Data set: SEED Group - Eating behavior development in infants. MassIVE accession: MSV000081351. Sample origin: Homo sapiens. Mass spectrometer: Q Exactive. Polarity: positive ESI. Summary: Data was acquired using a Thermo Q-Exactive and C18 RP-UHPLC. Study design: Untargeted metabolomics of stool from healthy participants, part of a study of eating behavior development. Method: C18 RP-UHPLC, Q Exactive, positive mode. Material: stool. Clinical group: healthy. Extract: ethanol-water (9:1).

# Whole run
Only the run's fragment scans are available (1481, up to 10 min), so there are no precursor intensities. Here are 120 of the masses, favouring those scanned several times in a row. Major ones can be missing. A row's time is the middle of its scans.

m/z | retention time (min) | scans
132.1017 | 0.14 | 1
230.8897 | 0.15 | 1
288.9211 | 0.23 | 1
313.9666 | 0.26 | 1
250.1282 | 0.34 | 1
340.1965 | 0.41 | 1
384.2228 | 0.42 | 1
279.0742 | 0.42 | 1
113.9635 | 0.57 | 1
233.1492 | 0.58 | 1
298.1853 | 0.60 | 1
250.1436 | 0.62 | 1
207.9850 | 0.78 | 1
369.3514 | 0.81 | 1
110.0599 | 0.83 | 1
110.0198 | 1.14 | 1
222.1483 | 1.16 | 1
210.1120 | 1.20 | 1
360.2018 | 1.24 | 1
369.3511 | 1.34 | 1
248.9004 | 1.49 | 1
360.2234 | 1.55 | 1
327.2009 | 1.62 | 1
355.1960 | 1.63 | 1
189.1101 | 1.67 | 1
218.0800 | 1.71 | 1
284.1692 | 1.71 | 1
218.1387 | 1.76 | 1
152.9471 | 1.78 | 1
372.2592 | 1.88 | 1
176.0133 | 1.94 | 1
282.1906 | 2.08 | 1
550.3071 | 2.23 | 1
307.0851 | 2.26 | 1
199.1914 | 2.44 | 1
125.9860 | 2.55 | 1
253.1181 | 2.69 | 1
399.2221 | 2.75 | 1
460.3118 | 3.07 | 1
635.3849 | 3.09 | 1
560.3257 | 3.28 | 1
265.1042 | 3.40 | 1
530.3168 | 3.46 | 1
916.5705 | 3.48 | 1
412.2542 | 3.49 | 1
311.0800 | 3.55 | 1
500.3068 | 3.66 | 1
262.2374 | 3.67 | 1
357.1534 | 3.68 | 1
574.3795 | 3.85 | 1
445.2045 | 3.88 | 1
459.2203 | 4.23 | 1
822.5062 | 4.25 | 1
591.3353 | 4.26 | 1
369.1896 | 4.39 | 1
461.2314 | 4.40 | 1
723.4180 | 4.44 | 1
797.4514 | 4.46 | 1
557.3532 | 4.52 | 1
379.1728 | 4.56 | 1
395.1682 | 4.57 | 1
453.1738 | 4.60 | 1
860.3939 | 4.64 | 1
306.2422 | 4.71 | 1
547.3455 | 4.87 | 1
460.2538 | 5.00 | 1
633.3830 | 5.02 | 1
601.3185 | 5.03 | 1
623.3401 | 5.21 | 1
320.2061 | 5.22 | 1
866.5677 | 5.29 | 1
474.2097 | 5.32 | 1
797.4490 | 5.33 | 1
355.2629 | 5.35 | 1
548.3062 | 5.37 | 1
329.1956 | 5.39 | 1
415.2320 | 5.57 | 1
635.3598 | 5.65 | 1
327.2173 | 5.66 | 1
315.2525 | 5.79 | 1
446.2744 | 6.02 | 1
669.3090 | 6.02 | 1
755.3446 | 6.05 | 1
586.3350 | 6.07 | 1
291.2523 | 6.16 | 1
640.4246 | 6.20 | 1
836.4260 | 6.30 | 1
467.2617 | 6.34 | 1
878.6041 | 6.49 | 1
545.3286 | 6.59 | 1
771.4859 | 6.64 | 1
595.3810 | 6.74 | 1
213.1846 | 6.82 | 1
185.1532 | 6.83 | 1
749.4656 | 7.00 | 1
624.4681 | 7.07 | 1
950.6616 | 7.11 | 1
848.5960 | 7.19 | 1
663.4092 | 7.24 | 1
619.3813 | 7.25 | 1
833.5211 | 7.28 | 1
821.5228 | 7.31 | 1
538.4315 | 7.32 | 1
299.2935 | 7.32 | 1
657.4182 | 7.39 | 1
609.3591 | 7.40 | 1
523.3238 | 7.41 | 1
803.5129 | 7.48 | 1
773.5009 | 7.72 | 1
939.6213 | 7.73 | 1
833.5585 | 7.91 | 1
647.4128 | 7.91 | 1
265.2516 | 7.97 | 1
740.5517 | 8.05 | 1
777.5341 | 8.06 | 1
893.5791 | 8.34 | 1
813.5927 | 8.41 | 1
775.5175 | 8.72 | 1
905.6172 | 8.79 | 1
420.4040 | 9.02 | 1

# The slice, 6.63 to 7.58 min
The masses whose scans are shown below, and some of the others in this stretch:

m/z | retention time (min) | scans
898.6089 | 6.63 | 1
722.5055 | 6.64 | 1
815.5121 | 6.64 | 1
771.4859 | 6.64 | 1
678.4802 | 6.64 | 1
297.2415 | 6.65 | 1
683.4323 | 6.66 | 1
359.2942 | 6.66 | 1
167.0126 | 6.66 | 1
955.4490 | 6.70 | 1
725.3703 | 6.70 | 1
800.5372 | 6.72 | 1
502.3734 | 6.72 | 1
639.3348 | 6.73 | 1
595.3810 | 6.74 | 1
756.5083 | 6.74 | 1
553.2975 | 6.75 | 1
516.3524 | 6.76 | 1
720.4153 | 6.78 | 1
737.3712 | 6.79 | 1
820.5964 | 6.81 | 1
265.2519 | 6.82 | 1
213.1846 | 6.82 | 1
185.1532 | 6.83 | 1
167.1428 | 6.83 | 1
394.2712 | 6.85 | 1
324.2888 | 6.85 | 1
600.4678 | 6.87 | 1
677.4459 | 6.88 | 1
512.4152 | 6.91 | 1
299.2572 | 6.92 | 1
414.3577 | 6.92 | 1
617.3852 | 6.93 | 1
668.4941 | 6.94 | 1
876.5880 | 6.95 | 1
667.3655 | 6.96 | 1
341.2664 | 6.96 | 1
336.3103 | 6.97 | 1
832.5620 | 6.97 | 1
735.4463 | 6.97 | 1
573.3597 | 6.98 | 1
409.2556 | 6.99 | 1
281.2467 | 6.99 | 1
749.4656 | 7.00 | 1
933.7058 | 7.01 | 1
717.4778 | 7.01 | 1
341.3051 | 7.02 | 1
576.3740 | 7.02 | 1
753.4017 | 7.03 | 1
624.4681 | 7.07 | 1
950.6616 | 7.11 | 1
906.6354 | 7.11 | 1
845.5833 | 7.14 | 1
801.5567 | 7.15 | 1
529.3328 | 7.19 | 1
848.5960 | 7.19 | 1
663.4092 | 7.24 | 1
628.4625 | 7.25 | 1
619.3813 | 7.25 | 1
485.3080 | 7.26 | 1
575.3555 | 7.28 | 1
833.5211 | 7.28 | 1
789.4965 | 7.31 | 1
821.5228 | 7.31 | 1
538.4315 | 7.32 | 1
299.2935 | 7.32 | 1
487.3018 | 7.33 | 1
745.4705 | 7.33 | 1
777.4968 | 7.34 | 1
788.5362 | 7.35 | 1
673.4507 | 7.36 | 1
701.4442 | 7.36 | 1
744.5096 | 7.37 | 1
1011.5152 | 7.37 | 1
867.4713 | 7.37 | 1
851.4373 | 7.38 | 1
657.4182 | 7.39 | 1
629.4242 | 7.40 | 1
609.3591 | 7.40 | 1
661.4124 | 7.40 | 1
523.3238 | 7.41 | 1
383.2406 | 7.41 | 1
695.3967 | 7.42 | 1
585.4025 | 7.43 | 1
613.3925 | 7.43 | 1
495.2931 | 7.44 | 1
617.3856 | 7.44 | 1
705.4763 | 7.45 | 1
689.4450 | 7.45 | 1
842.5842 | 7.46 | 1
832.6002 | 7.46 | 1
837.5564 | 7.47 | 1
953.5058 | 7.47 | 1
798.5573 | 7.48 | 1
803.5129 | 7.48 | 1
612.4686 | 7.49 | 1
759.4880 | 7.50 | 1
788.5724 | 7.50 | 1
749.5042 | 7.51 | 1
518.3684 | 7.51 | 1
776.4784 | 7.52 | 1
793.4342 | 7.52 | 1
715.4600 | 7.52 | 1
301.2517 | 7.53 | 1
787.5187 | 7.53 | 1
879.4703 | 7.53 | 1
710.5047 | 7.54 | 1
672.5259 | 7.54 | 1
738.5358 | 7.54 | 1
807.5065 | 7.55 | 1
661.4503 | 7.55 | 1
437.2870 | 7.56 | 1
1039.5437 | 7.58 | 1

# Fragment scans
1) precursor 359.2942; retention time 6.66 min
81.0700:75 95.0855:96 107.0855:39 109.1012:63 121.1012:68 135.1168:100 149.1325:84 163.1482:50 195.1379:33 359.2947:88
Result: Composition C24H39O2+; not identified further. Class: Steroids and steroid derivatives.
Annotated peaks: 359.2947 precursor; 195.1379 C12H19O2+; 163.1482 C12H19+; 149.1325 C11H17+; 135.1168 C10H15+; 121.1012 C9H13+; 109.1012 C8H13+; 107.0855 C8H11+; 95.0855 C7H11+; 81.0700 C6H9+

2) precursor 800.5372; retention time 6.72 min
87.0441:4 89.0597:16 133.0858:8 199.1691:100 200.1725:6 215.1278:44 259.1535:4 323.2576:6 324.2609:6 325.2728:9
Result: Ion C39H78NO15+, likely [M+NH4]+ of C39H74O15; structure open. Class: Fatty Acyls.
Possible structures for C39H74O15 [M+NH4]+ (probability): CCCCCCCCCC(=O)OCCOCCOCCOCCOCCOCCOCCOCCOCCOCCOC(=O)CCCCCCCC(=O)O (in silico): 0.10; other: 0.90
Annotated peaks: 325.2728 C20H37O3+; 323.2576 C20H35O3+; 259.1535 C13H23O5+; 215.1278 C11H19O4+; 199.1691 C12H23O2+; 89.0597 C4H9O2+; 87.0441 C4H7O2+

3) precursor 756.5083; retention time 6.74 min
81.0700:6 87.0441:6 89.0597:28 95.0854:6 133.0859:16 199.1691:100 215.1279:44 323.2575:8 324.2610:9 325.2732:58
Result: Ion C37H74NO14+, likely [M+NH4]+ of C37H70O14; structure open.
Annotated peaks: 325.2732 C20H37O3+; 323.2575 C20H35O3+; 215.1279 C11H19O4+; 199.1691 C12H23O2+; 95.0854 C7H11+; 89.0597 C4H9O2+; 87.0441 C4H7O2+; 81.0700 C6H9+

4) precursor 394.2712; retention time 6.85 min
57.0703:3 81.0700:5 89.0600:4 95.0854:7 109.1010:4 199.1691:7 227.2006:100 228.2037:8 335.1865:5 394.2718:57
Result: Fragments with one fitting formula: 95.0854 C7H11+, 81.0700 C6H9+. Formula candidates: C19H41NO5P+ 0.34.

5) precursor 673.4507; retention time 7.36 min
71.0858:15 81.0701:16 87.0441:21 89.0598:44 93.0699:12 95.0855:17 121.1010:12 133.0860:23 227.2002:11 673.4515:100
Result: Formula candidates: C36H65O11+ 0.59. If right, neutral C36H64O11, [M+H]+. If C36H65O11+: peaks explained: 227.2002 C14H27O2+, 121.1010 C9H13+, 95.0855 C7H11+, 93.0699 C7H9+, 89.0598 C4H9O2+, 87.0441 C4H7O2+, 81.0701 C6H9+, 71.0858 C5H11+.

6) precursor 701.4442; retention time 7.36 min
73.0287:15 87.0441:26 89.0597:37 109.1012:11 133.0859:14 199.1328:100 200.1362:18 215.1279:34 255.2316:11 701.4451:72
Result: Tentative composition C35H66NaO12+. Another ion of the same compound would help confirm this.
Annotated peaks: 701.4451 precursor; 255.2316 C16H31O2+; 215.1279 C11H19O4+; 199.1328 C11H19O3+; 109.1012 C8H13+; 89.0597 C4H9O2+; 87.0441 C4H7O2+; 73.0287 C3H5O2+

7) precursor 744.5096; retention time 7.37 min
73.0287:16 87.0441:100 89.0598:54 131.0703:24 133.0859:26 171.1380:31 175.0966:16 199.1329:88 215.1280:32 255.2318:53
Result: Ion C36H74NO14+, likely [M+NH4]+ of C36H70O14; structure open.
Annotated peaks: 255.2318 C16H31O2+; 215.1280 C11H19O4+; 199.1329 C11H19O3+; 175.0966 C8H15O4+; 171.1380 C10H19O2+; 131.0703 C6H11O3+; 89.0598 C4H9O2+; 87.0441 C4H7O2+; 73.0287 C3H5O2+

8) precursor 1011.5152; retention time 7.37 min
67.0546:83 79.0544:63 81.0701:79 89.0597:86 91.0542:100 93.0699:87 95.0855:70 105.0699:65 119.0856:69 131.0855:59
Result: Ion C49H80NaO20+, likely [M+Na]+ of C49H80O20; structure open. Another ion of the same compound would help confirm this.
Annotated peaks: 131.0855 C10H11+; 119.0856 C9H11+; 105.0699 C8H9+; 95.0855 C7H11+; 93.0699 C7H9+; 91.0542 C7H7+; 89.0597 C4H9O2+; 81.0701 C6H9+; 79.0544 C6H7+; 67.0546 C5H7+

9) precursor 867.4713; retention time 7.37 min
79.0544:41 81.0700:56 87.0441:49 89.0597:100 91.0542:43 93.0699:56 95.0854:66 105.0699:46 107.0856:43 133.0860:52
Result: Tentative composition C43H72NaO16+. Another ion of the same compound would help confirm this.
Annotated peaks: 107.0856 C8H11+; 105.0699 C8H9+; 95.0854 C7H11+; 93.0699 C7H9+; 91.0542 C7H7+; 89.0597 C4H9O2+; 87.0441 C4H7O2+; 81.0700 C6H9+; 79.0544 C6H7+

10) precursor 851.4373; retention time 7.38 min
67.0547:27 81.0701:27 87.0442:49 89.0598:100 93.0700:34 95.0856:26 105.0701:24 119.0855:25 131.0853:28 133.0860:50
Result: Fragments with one fitting formula: 131.0853 C10H11+, 119.0855 C9H11+, 105.0701 C8H9+, 95.0856 C7H11+, 93.0700 C7H9+, 89.0598 C4H9O2+, 87.0442 C4H7O2+, 81.0701 C6H9+, 67.0547 C5H7+. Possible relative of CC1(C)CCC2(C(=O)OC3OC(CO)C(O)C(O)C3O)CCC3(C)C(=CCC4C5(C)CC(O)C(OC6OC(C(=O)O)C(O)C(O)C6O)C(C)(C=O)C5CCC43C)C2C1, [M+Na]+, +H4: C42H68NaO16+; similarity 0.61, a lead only.

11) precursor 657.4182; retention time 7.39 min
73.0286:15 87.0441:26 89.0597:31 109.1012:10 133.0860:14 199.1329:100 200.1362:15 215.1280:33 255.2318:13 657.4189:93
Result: Tentative composition C33H62NaO11+. Another ion of the same compound would help confirm this.
Annotated peaks: 657.4189 precursor; 255.2318 C16H31O2+; 215.1280 C11H19O4+; 199.1329 C11H19O3+; 109.1012 C8H13+; 89.0597 C4H9O2+; 87.0441 C4H7O2+; 73.0286 C3H5O2+

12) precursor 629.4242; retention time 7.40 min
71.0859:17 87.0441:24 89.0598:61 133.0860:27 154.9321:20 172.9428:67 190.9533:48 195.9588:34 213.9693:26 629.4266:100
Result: Tentative composition C32H62NaO10+. Another ion of the same compound would help confirm this.
Annotated peaks: 629.4266 precursor; 89.0598 C4H9O2+; 87.0441 C4H7O2+; 71.0859 C5H11+

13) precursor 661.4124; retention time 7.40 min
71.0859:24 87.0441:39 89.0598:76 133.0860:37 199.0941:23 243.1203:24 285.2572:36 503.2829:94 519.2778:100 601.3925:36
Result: Tentative composition C32H62NaO12+.
Possible structures for C32H62O12 [M+Na]+ (probability): CCCCCCCCC1OOC(CCCCCCCC(=O)OCCOCCOCCOCCOCCOCCOCCO)O1 (in silico): 0.10; other: 0.90
Annotated peaks: 601.3925 C30H58NaO10+ (C2H4O2 lost); 519.2778 C23H44NaO11+; 503.2829 C23H44NaO10+; 285.2572 C21H33+; 243.1203 C10H20NaO5+; 199.0941 C8H16NaO4+; 89.0598 C4H9O2+; 87.0441 C4H7O2+; 71.0859 C5H11+

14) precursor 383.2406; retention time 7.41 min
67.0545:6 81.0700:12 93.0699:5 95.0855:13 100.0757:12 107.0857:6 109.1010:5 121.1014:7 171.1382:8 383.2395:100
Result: Fragments with one fitting formula: 171.1382 C10H19O2+, 121.1014 C9H13+, 109.1010 C8H13+, 107.0857 C8H11+, 95.0855 C7H11+, 93.0699 C7H9+, 81.0700 C6H9+, 67.0545 C5H7+.

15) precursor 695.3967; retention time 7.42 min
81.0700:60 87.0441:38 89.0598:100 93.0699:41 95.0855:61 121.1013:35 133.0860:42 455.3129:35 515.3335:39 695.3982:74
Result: Neutral losses: C6H12O6 to 515.3335. Fragments with one fitting formula: 121.1013 C9H13+, 95.0855 C7H11+, 93.0699 C7H9+, 89.0598 C4H9O2+, 87.0441 C4H7O2+, 81.0700 C6H9+. Formula candidates: C32H59N2O14+ 0.11.

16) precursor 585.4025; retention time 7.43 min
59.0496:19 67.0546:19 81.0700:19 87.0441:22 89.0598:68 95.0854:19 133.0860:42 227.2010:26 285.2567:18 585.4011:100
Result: Fragments with one fitting formula: 95.0854 C7H11+, 89.0598 C4H9O2+, 87.0441 C4H7O2+, 81.0700 C6H9+, 67.0546 C5H7+, 59.0496 C3H7O+.

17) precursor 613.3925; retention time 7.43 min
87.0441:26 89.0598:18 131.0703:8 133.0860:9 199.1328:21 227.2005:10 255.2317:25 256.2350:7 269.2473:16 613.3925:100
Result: Fragments with one fitting formula: 89.0598 C4H9O2+, 87.0441 C4H7O2+. Formula candidates: C33H57O10+ 0.46.

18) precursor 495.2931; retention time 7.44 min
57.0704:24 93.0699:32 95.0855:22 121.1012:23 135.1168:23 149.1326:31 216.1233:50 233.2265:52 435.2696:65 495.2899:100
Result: Fragments with one fitting formula: 149.1326 C11H17+, 135.1168 C10H15+, 121.1012 C9H13+, 95.0855 C7H11+, 93.0699 C7H9+, 57.0704 C4H9+.

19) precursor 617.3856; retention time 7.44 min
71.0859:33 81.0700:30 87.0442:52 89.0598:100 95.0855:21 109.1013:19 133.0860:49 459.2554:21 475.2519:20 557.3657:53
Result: Ion C30H58NaO11+, likely [M+Na]+ of C30H58O11; structure open. This scan alone may not settle the call.
Possible structures for C30H58O11 [M+Na]+ (probability): CCCCCCCCCCCCCC(=O)OCCOCCOCCOCCOCCOCCOCCOCC(=O)O (in silico): 0.18; other: 0.82
Annotated peaks: 557.3657 C28H54NaO9+ (C2H4O2 lost); 475.2519 C21H40NaO10+; 459.2554 C21H40NaO9+; 109.1013 C8H13+; 95.0855 C7H11+; 89.0598 C4H9O2+; 87.0442 C4H7O2+; 81.0700 C6H9+; 71.0859 C5H11+

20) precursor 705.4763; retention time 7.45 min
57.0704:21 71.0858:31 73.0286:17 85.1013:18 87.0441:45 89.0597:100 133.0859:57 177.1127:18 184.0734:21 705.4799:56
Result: Ion C35H70NaO12+, likely [M+Na]+ of C35H70O12; structure open. Another ion of the same compound would help confirm this.
Annotated peaks: 705.4799 precursor; 177.1127 C8H17O4+; 89.0597 C4H9O2+; 87.0441 C4H7O2+; 85.1013 C6H13+; 73.0286 C3H5O2+; 71.0858 C5H11+; 57.0704 C4H9+

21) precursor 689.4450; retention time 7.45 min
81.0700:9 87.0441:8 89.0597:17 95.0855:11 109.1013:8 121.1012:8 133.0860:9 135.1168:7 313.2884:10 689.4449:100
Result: Tentative composition C34H66NaO12+.
Annotated peaks: 689.4449 precursor; 135.1168 C10H15+; 121.1012 C9H13+; 109.1013 C8H13+; 95.0855 C7H11+; 89.0597 C4H9O2+; 87.0441 C4H7O2+; 81.0700 C6H9+

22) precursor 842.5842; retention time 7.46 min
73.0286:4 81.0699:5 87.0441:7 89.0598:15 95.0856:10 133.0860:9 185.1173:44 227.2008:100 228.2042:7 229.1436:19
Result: Ion C42H84NO15+, likely [M+NH4]+ of C42H80O15; structure open.
Possible structures for C42H80O15 [M+NH4]+ (probability): CCCCCCCCCCCC(=O)OCCOCCOCCOCCOCCOCCOCCOCCOCCOCCOC(=O)CCCCCCCCC(=O)O (in silico): 0.18; other: 0.82
Annotated peaks: 229.1436 C12H21O4+; 227.2008 C14H27O2+; 185.1173 C10H17O3+; 95.0856 C7H11+; 89.0598 C4H9O2+; 87.0441 C4H7O2+; 81.0699 C6H9+; 73.0286 C3H5O2+

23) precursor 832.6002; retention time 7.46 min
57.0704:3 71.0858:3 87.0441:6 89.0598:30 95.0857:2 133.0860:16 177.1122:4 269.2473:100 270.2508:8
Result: Fragments with one fitting formula: 89.0598 C4H9O2+, 87.0441 C4H7O2+.

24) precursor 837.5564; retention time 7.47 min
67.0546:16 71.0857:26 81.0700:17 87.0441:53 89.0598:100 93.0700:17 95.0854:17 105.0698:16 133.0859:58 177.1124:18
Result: Fragments with one fitting formula: 105.0698 C8H9+, 95.0854 C7H11+, 93.0700 C7H9+, 89.0598 C4H9O2+, 87.0441 C4H7O2+, 81.0700 C6H9+, 71.0857 C5H11+, 67.0546 C5H7+.

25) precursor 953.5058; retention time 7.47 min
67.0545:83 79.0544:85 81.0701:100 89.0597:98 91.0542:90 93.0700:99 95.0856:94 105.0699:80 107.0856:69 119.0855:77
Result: Ion C47H78NaO18+, likely [M+Na]+ of C47H78O18; structure open. Another ion of the same compound would help confirm this.
Annotated peaks: 119.0855 C9H11+; 107.0856 C8H11+; 105.0699 C8H9+; 95.0856 C7H11+; 93.0700 C7H9+; 91.0542 C7H7+; 89.0597 C4H9O2+; 81.0701 C6H9+; 79.0544 C6H7+; 67.0545 C5H7+

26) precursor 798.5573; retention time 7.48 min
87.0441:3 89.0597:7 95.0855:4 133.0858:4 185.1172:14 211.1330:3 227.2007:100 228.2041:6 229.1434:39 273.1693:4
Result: Ion C40H80NO14+, likely [M+NH4]+ of C40H76O14; structure open.
Possible structures for C40H76O14 [M+NH4]+ (probability): CCCCCCCCCCCC(=O)OCCOCCOCCOCCOCCOCCOCCOCCOCCOC(=O)CCCCCCCCC(=O)O (in silico): 0.15; other: 0.85
Annotated peaks: 229.1434 C12H21O4+; 227.2007 C14H27O2+; 185.1172 C10H17O3+; 95.0855 C7H11+; 89.0597 C4H9O2+

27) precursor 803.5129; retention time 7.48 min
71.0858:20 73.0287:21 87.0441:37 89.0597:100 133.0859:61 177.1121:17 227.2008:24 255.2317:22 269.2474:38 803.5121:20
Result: Comes out with scan 26, and together they fit one molecule, C40H76O14, as [M+NH4]+ there and [M+Na]+ here. The ion is then C40H76NaO14+.
Annotated peaks: 803.5121 precursor; 269.2474 C17H33O2+; 255.2317 C16H31O2+; 227.2008 C14H27O2+; 177.1121 C8H17O4+; 89.0597 C4H9O2+; 87.0441 C4H7O2+; 73.0287 C3H5O2+; 71.0858 C5H11+

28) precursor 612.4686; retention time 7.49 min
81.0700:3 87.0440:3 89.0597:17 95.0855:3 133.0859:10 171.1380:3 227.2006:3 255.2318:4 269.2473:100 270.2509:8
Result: Ion C31H66NO10+, likely [M+NH4]+ of C31H62O10; structure open. Class: Fatty Acyls.
Possible structures for C31H62O10 [M+NH4]+ (probability): CCCCCCCCCCCCCCC(=O)OCCOCCOCCOCCOCCOCCOCCOCCO (in silico): 0.17; CC(C)CCCCCCCCCCCC(=O)OCCOCCOCCOCCOCCOCCOCCOCCO (in silico): 0.03; other: 0.80
Annotated peaks: 269.2473 C17H33O2+; 255.2318 C16H31O2+; 89.0597 C4H9O2+

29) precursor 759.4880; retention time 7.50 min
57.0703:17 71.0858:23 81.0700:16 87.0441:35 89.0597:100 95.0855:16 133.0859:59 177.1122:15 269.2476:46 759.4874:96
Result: Fragments with one fitting formula: 95.0855 C7H11+, 89.0597 C4H9O2+, 87.0441 C4H7O2+, 81.0700 C6H9+, 71.0858 C5H11+, 57.0703 C4H9+. Formula candidates: C40H71O13+ 0.45.

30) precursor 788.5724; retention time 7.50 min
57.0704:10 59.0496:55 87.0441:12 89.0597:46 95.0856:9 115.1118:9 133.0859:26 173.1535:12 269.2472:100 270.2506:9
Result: Tentative composition C39H82NO14+.
Possible structures for C39H78O14 [M+NH4]+ (probability): CCCCCCCCCCCCCCC(=O)OCCOCCOCCOCCOCCOCCOCCOCCOCCOCCOCCOCCO: 0.47; other: 0.53
Annotated peaks: 269.2472 C17H33O2+; 173.1535 C10H21O2+; 115.1118 C7H15O+; 95.0856 C7H11+; 89.0597 C4H9O2+; 87.0441 C4H7O2+; 59.0496 C3H7O+; 57.0704 C4H9+

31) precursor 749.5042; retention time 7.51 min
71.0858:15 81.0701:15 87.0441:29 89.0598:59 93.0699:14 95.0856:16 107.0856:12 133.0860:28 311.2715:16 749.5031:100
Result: Formula candidates: C39H73O13+ 0.58. If right, neutral C39H72O13, [M+H]+. If C39H73O13+: peaks explained: 107.0856 C8H11+, 95.0856 C7H11+, 93.0699 C7H9+, 89.0598 C4H9O2+, 87.0441 C4H7O2+, 81.0701 C6H9+, 71.0858 C5H11+.

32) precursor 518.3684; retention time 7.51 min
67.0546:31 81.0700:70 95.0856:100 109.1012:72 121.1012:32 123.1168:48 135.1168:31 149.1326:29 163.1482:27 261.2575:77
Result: Ion C27H52NO8+, likely [M+NH4]+ of C27H48O8; structure open. Class: Carboxylic acids and derivatives.
Annotated peaks: 261.2575 C19H33+; 163.1482 C12H19+; 149.1326 C11H17+; 135.1168 C10H15+; 123.1168 C9H15+; 121.1012 C9H13+; 109.1012 C8H13+; 95.0856 C7H11+; 81.0700 C6H9+; 67.0546 C5H7+

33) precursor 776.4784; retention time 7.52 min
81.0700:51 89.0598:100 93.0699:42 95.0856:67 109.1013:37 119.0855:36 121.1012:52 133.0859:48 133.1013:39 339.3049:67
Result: Fragments with one fitting formula: 121.1012 C9H13+, 119.0855 C9H11+, 109.1013 C8H13+, 95.0856 C7H11+, 93.0699 C7H9+, 89.0598 C4H9O2+, 81.0700 C6H9+.

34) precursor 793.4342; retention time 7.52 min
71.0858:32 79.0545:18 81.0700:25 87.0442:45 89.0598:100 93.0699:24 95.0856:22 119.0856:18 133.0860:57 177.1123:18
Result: Fragments with one fitting formula: 119.0856 C9H11+, 95.0856 C7H11+, 93.0699 C7H9+, 89.0598 C4H9O2+, 87.0442 C4H7O2+, 81.0700 C6H9+, 79.0545 C6H7+, 71.0858 C5H11+.

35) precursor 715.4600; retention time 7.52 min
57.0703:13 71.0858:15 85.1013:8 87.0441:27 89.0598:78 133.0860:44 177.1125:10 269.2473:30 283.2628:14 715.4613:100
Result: Ion C36H68NaO12+, likely [M+Na]+ of C36H68O12; structure open. Another ion of the same compound would help confirm this.
Annotated peaks: 715.4613 precursor; 283.2628 C18H35O2+; 269.2473 C17H33O2+; 177.1125 C8H17O4+; 89.0598 C4H9O2+; 87.0441 C4H7O2+; 85.1013 C6H13+; 71.0858 C5H11+; 57.0703 C4H9+

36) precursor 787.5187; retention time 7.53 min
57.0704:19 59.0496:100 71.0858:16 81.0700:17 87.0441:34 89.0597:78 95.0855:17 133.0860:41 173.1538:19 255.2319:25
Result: Tentative composition C40H76NaO13+. Another ion of the same compound would help confirm this.
Annotated peaks: 255.2319 C16H31O2+; 173.1538 C10H21O2+; 95.0855 C7H11+; 89.0597 C4H9O2+; 87.0441 C4H7O2+; 81.0700 C6H9+; 71.0858 C5H11+; 59.0496 C3H7O+; 57.0704 C4H9+

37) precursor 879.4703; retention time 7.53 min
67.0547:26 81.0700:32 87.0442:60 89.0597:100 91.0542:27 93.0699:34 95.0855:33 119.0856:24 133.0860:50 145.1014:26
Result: Tentative composition C44H72NaO16+. Another ion of the same compound would help confirm this.
Annotated peaks: 145.1014 C11H13+; 119.0856 C9H11+; 95.0855 C7H11+; 93.0699 C7H9+; 91.0542 C7H7+; 89.0597 C4H9O2+; 87.0442 C4H7O2+; 81.0700 C6H9+; 67.0547 C5H7+

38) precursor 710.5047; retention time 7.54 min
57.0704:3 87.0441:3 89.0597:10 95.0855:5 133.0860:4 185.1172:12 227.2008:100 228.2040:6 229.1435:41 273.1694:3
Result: Appears at about the same time as scan 35, and the two masses fit one molecule, C36H68O12, as [M+Na]+ there and [M+NH4]+ here. The ion is then C36H72NO12+.
Possible structures for C36H68O12 [M+NH4]+ (probability): CCCCCCCCCCCC(=O)OCCOCCOCCOCCOCCOCCOCCOC(=O)CCCCCCCCC(=O)O (in silico): 0.18; other: 0.82
Annotated peaks: 229.1435 C12H21O4+; 227.2008 C14H27O2+; 185.1172 C10H17O3+; 95.0855 C7H11+; 89.0597 C4H9O2+

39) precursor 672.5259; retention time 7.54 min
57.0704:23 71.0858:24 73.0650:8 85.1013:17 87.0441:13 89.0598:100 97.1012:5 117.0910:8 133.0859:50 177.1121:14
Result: Tentatively CCCCCCCCCCCCCCOCCOCCOCCOCCOCCOCCOCCOCCOCCOCCO or a related isomer (C34H70O11, [M+NH4]+). Class: Organooxygen compounds.
Annotated peaks: 177.1121 C8H17O4+; 117.0910 C6H13O2+; 97.1012 C7H13+; 89.0598 C4H9O2+; 87.0441 C4H7O2+; 85.1013 C6H13+; 73.0650 C4H9O+; 71.0858 C5H11+; 57.0704 C4H9+

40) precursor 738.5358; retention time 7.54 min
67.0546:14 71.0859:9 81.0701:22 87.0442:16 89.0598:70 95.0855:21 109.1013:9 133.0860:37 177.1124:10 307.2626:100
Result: Tentatively CCCCCC=CCC=CCCCCCCCC(=O)OCCOCCOCCOCCOCCOCCOCCOCCOCCOCCO or a related isomer (C38H72O12, [M+NH4]+).
Annotated peaks: 307.2626 C20H35O2+; 177.1124 C8H17O4+; 109.1013 C8H13+; 95.0855 C7H11+; 89.0598 C4H9O2+; 87.0442 C4H7O2+; 81.0701 C6H9+; 71.0859 C5H11+; 67.0546 C5H7+

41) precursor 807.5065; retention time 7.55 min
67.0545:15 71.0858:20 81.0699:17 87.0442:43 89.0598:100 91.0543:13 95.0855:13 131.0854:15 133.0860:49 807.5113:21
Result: Fragments with one fitting formula: 131.0854 C10H11+, 95.0855 C7H11+, 91.0543 C7H7+, 89.0598 C4H9O2+, 87.0442 C4H7O2+, 81.0699 C6H9+, 71.0858 C5H11+, 67.0545 C5H7+.

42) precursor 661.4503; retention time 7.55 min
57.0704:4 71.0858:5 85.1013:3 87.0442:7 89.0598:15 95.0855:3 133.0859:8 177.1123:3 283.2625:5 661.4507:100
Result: Ion C35H65O11+, likely [M+H]+ of C35H64O11; structure open. This scan alone may not settle the call.
Possible structures for C35H64O11 [M+H]+ (probability): CCCCCCCCCc1ccc(OCCOCCOCCOCCOCCOCCOCCOCCOCCOCCO)cc1: 0.27; CCCCCCCCCc1ccccc1OCCOCCOCCOCCOCCOCCOCCOCCOCCOCCO: 0.03; other: 0.70
Annotated peaks: 661.4507 precursor; 283.2625 C18H35O2+; 177.1123 C8H17O4+; 95.0855 C7H11+; 89.0598 C4H9O2+; 87.0442 C4H7O2+; 85.1013 C6H13+; 71.0858 C5H11+; 57.0704 C4H9+

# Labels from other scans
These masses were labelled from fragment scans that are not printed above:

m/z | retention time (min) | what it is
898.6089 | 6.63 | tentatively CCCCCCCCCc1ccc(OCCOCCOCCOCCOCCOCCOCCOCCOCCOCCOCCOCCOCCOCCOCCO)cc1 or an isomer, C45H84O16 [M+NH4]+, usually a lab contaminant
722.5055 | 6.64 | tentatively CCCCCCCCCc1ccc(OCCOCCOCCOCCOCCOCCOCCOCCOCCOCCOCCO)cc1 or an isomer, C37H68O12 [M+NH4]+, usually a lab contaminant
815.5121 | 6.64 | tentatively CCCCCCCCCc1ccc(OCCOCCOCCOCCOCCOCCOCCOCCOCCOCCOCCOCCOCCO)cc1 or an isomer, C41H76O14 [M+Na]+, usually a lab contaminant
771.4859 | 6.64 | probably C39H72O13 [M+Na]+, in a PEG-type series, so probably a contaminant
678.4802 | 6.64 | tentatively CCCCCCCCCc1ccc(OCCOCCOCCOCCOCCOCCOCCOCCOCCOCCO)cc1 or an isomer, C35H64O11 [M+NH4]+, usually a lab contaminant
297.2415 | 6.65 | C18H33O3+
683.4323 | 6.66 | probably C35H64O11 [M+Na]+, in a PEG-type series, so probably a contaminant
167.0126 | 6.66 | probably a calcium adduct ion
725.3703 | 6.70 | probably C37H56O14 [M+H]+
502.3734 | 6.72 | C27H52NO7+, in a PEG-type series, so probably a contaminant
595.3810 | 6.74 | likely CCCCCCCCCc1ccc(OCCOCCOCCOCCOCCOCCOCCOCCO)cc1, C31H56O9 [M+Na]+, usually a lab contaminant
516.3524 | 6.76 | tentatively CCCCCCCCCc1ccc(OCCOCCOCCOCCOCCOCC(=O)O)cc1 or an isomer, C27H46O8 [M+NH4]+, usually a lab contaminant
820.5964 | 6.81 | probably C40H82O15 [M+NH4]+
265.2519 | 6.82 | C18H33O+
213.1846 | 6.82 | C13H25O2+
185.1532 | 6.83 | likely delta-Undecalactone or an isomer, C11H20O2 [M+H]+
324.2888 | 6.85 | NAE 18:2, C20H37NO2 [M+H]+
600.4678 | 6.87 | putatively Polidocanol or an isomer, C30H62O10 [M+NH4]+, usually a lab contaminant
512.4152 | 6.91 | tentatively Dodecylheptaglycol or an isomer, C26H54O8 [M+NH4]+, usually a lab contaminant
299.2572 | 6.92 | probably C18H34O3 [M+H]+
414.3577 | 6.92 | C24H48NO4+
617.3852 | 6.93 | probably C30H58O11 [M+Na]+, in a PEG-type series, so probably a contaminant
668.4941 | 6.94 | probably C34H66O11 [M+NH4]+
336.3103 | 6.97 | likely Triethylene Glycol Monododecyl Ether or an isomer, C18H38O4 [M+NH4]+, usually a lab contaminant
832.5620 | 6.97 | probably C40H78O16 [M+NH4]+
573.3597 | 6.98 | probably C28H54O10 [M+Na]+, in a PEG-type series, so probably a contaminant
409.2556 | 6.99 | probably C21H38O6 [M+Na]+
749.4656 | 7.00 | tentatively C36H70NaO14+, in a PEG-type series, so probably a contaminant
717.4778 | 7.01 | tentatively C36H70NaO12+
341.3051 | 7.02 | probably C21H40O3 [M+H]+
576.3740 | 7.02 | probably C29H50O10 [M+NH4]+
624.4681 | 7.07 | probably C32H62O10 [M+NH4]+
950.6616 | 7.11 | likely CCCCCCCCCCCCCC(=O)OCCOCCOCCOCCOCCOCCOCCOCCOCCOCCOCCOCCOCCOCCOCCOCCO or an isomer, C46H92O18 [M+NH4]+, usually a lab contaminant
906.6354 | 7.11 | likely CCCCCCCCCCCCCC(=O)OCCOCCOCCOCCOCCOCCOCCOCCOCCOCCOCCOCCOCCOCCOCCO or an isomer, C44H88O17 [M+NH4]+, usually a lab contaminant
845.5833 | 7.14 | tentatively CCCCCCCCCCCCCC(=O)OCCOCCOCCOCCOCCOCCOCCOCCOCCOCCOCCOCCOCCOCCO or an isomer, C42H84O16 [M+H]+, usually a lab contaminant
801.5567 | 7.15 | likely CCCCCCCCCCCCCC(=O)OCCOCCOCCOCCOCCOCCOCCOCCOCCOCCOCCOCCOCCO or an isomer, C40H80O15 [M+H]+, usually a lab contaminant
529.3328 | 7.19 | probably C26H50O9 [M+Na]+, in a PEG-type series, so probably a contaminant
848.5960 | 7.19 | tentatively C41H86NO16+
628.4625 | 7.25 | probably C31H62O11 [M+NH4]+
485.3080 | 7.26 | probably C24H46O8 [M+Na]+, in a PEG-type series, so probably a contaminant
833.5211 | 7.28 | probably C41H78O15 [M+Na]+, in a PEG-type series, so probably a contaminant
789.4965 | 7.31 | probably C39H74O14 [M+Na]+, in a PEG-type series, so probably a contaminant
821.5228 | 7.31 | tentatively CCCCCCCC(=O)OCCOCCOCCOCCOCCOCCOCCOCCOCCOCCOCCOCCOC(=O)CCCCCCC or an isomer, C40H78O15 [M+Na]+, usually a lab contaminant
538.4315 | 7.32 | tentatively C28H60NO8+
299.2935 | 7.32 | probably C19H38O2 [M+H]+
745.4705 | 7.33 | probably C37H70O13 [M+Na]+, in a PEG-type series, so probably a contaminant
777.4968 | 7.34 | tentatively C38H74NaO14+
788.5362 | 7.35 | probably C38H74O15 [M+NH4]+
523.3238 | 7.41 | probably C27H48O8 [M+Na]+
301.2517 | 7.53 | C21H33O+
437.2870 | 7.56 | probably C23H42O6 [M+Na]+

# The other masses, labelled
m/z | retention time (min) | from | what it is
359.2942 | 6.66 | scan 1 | C24H39O2+
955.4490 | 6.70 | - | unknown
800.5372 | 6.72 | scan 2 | probably C39H74O15 [M+NH4]+
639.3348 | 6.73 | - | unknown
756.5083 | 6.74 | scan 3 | probably C37H70O14 [M+NH4]+
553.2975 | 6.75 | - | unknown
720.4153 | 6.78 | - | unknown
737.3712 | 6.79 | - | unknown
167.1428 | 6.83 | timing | probably [M+H-H2O]+ of the molecule that gives 185.1532 (likely delta-Undecalactone or an isomer)
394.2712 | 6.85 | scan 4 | unknown
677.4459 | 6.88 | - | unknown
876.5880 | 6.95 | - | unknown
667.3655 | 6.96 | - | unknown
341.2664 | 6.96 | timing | probably [M+Na]+ of the molecule that gives 336.3103 (likely Triethylene Glycol Monododecyl Ether or an isomer), usually a lab contaminant
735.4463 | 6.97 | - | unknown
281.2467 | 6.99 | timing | probably [M+H-H2O]+ of the molecule that gives 299.2572 (C18H34O3)
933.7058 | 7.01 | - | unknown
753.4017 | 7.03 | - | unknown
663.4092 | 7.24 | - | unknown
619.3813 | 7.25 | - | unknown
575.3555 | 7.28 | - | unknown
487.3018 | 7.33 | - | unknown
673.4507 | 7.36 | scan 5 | unknown
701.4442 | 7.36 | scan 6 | tentatively C35H66NaO12+, in a PEG-type series, so probably a contaminant
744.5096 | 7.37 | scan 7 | probably C36H70O14 [M+NH4]+
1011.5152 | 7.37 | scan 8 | probably C49H80O20 [M+Na]+
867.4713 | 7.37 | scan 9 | tentatively C43H72NaO16+
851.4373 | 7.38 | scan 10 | unknown
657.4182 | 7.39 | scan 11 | tentatively C33H62NaO11+, in a PEG-type series, so probably a contaminant
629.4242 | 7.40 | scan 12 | tentatively C32H62NaO10+
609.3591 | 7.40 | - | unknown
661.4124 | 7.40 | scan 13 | tentatively C32H62NaO12+
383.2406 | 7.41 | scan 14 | unknown
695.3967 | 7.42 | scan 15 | unknown
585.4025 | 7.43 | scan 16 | unknown
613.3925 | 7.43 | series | probably a PEG-type polymer or detergent, one of a series with steps of C2H4O
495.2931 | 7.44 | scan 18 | unknown
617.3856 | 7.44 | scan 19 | probably C30H58O11 [M+Na]+
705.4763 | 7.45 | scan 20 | probably C35H70O12 [M+Na]+
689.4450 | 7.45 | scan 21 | tentatively C34H66NaO12+
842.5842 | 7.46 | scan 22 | probably C42H80O15 [M+NH4]+
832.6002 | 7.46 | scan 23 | unknown
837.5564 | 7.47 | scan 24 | unknown
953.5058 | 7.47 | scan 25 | probably C47H78O18 [M+Na]+
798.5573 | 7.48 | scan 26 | probably C40H76O14 [M+NH4]+
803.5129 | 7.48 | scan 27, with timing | probably [M+Na]+ of the molecule that gives 798.5573 (C40H76O14)
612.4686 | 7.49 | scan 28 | probably C31H62O10 [M+NH4]+
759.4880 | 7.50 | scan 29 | unknown
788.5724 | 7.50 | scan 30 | tentatively C39H82NO14+
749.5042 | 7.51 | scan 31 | unknown
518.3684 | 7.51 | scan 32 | probably C27H48O8 [M+NH4]+
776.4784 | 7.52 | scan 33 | unknown
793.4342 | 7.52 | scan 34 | unknown
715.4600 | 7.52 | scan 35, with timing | probably [M+Na]+ of the molecule that gives 710.5047 (C36H68O12)
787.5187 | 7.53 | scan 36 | tentatively C40H76NaO13+
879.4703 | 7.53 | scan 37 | tentatively C44H72NaO16+
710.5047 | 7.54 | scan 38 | probably C36H68O12 [M+NH4]+
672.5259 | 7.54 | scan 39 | tentatively CCCCCCCCCCCCCCOCCOCCOCCOCCOCCOCCOCCOCCOCCOCCO or an isomer, C34H70O11 [M+NH4]+, usually a lab contaminant
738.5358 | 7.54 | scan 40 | tentatively CCCCCC=CCC=CCCCCCCCC(=O)OCCOCCOCCOCCOCCOCCOCCOCCOCCOCCO or an isomer, C38H72O12 [M+NH4]+, usually a lab contaminant
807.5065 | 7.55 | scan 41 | unknown
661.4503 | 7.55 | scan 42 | probably C35H64O11 [M+H]+
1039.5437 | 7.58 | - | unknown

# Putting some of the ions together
- At 6.83 min, 2 masses probably come from one molecule, likely delta-Undecalactone or an isomer (C11H20O2): 185.1532 [M+H]+ and 167.1428 [M+H-H2O]+.
- At 6.92 min, 2 masses probably come from one molecule, C18H34O3: 299.2572 [M+H]+ and 281.2467 [M+H-H2O]+.
- At 6.97 min, 2 masses probably come from one molecule, likely Triethylene Glycol Monododecyl Ether or an isomer (C18H38O4), usually a lab contaminant: 336.3103 [M+NH4]+ and 341.2664 [M+Na]+.
- At 7.48 min, 2 masses probably come from one molecule, C40H76O14: 798.5573 [M+NH4]+ and 803.5129 [M+Na]+.
- At 7.54 min, 2 masses probably come from one molecule, C36H68O12: 710.5047 [M+NH4]+ and 715.4600 [M+Na]+.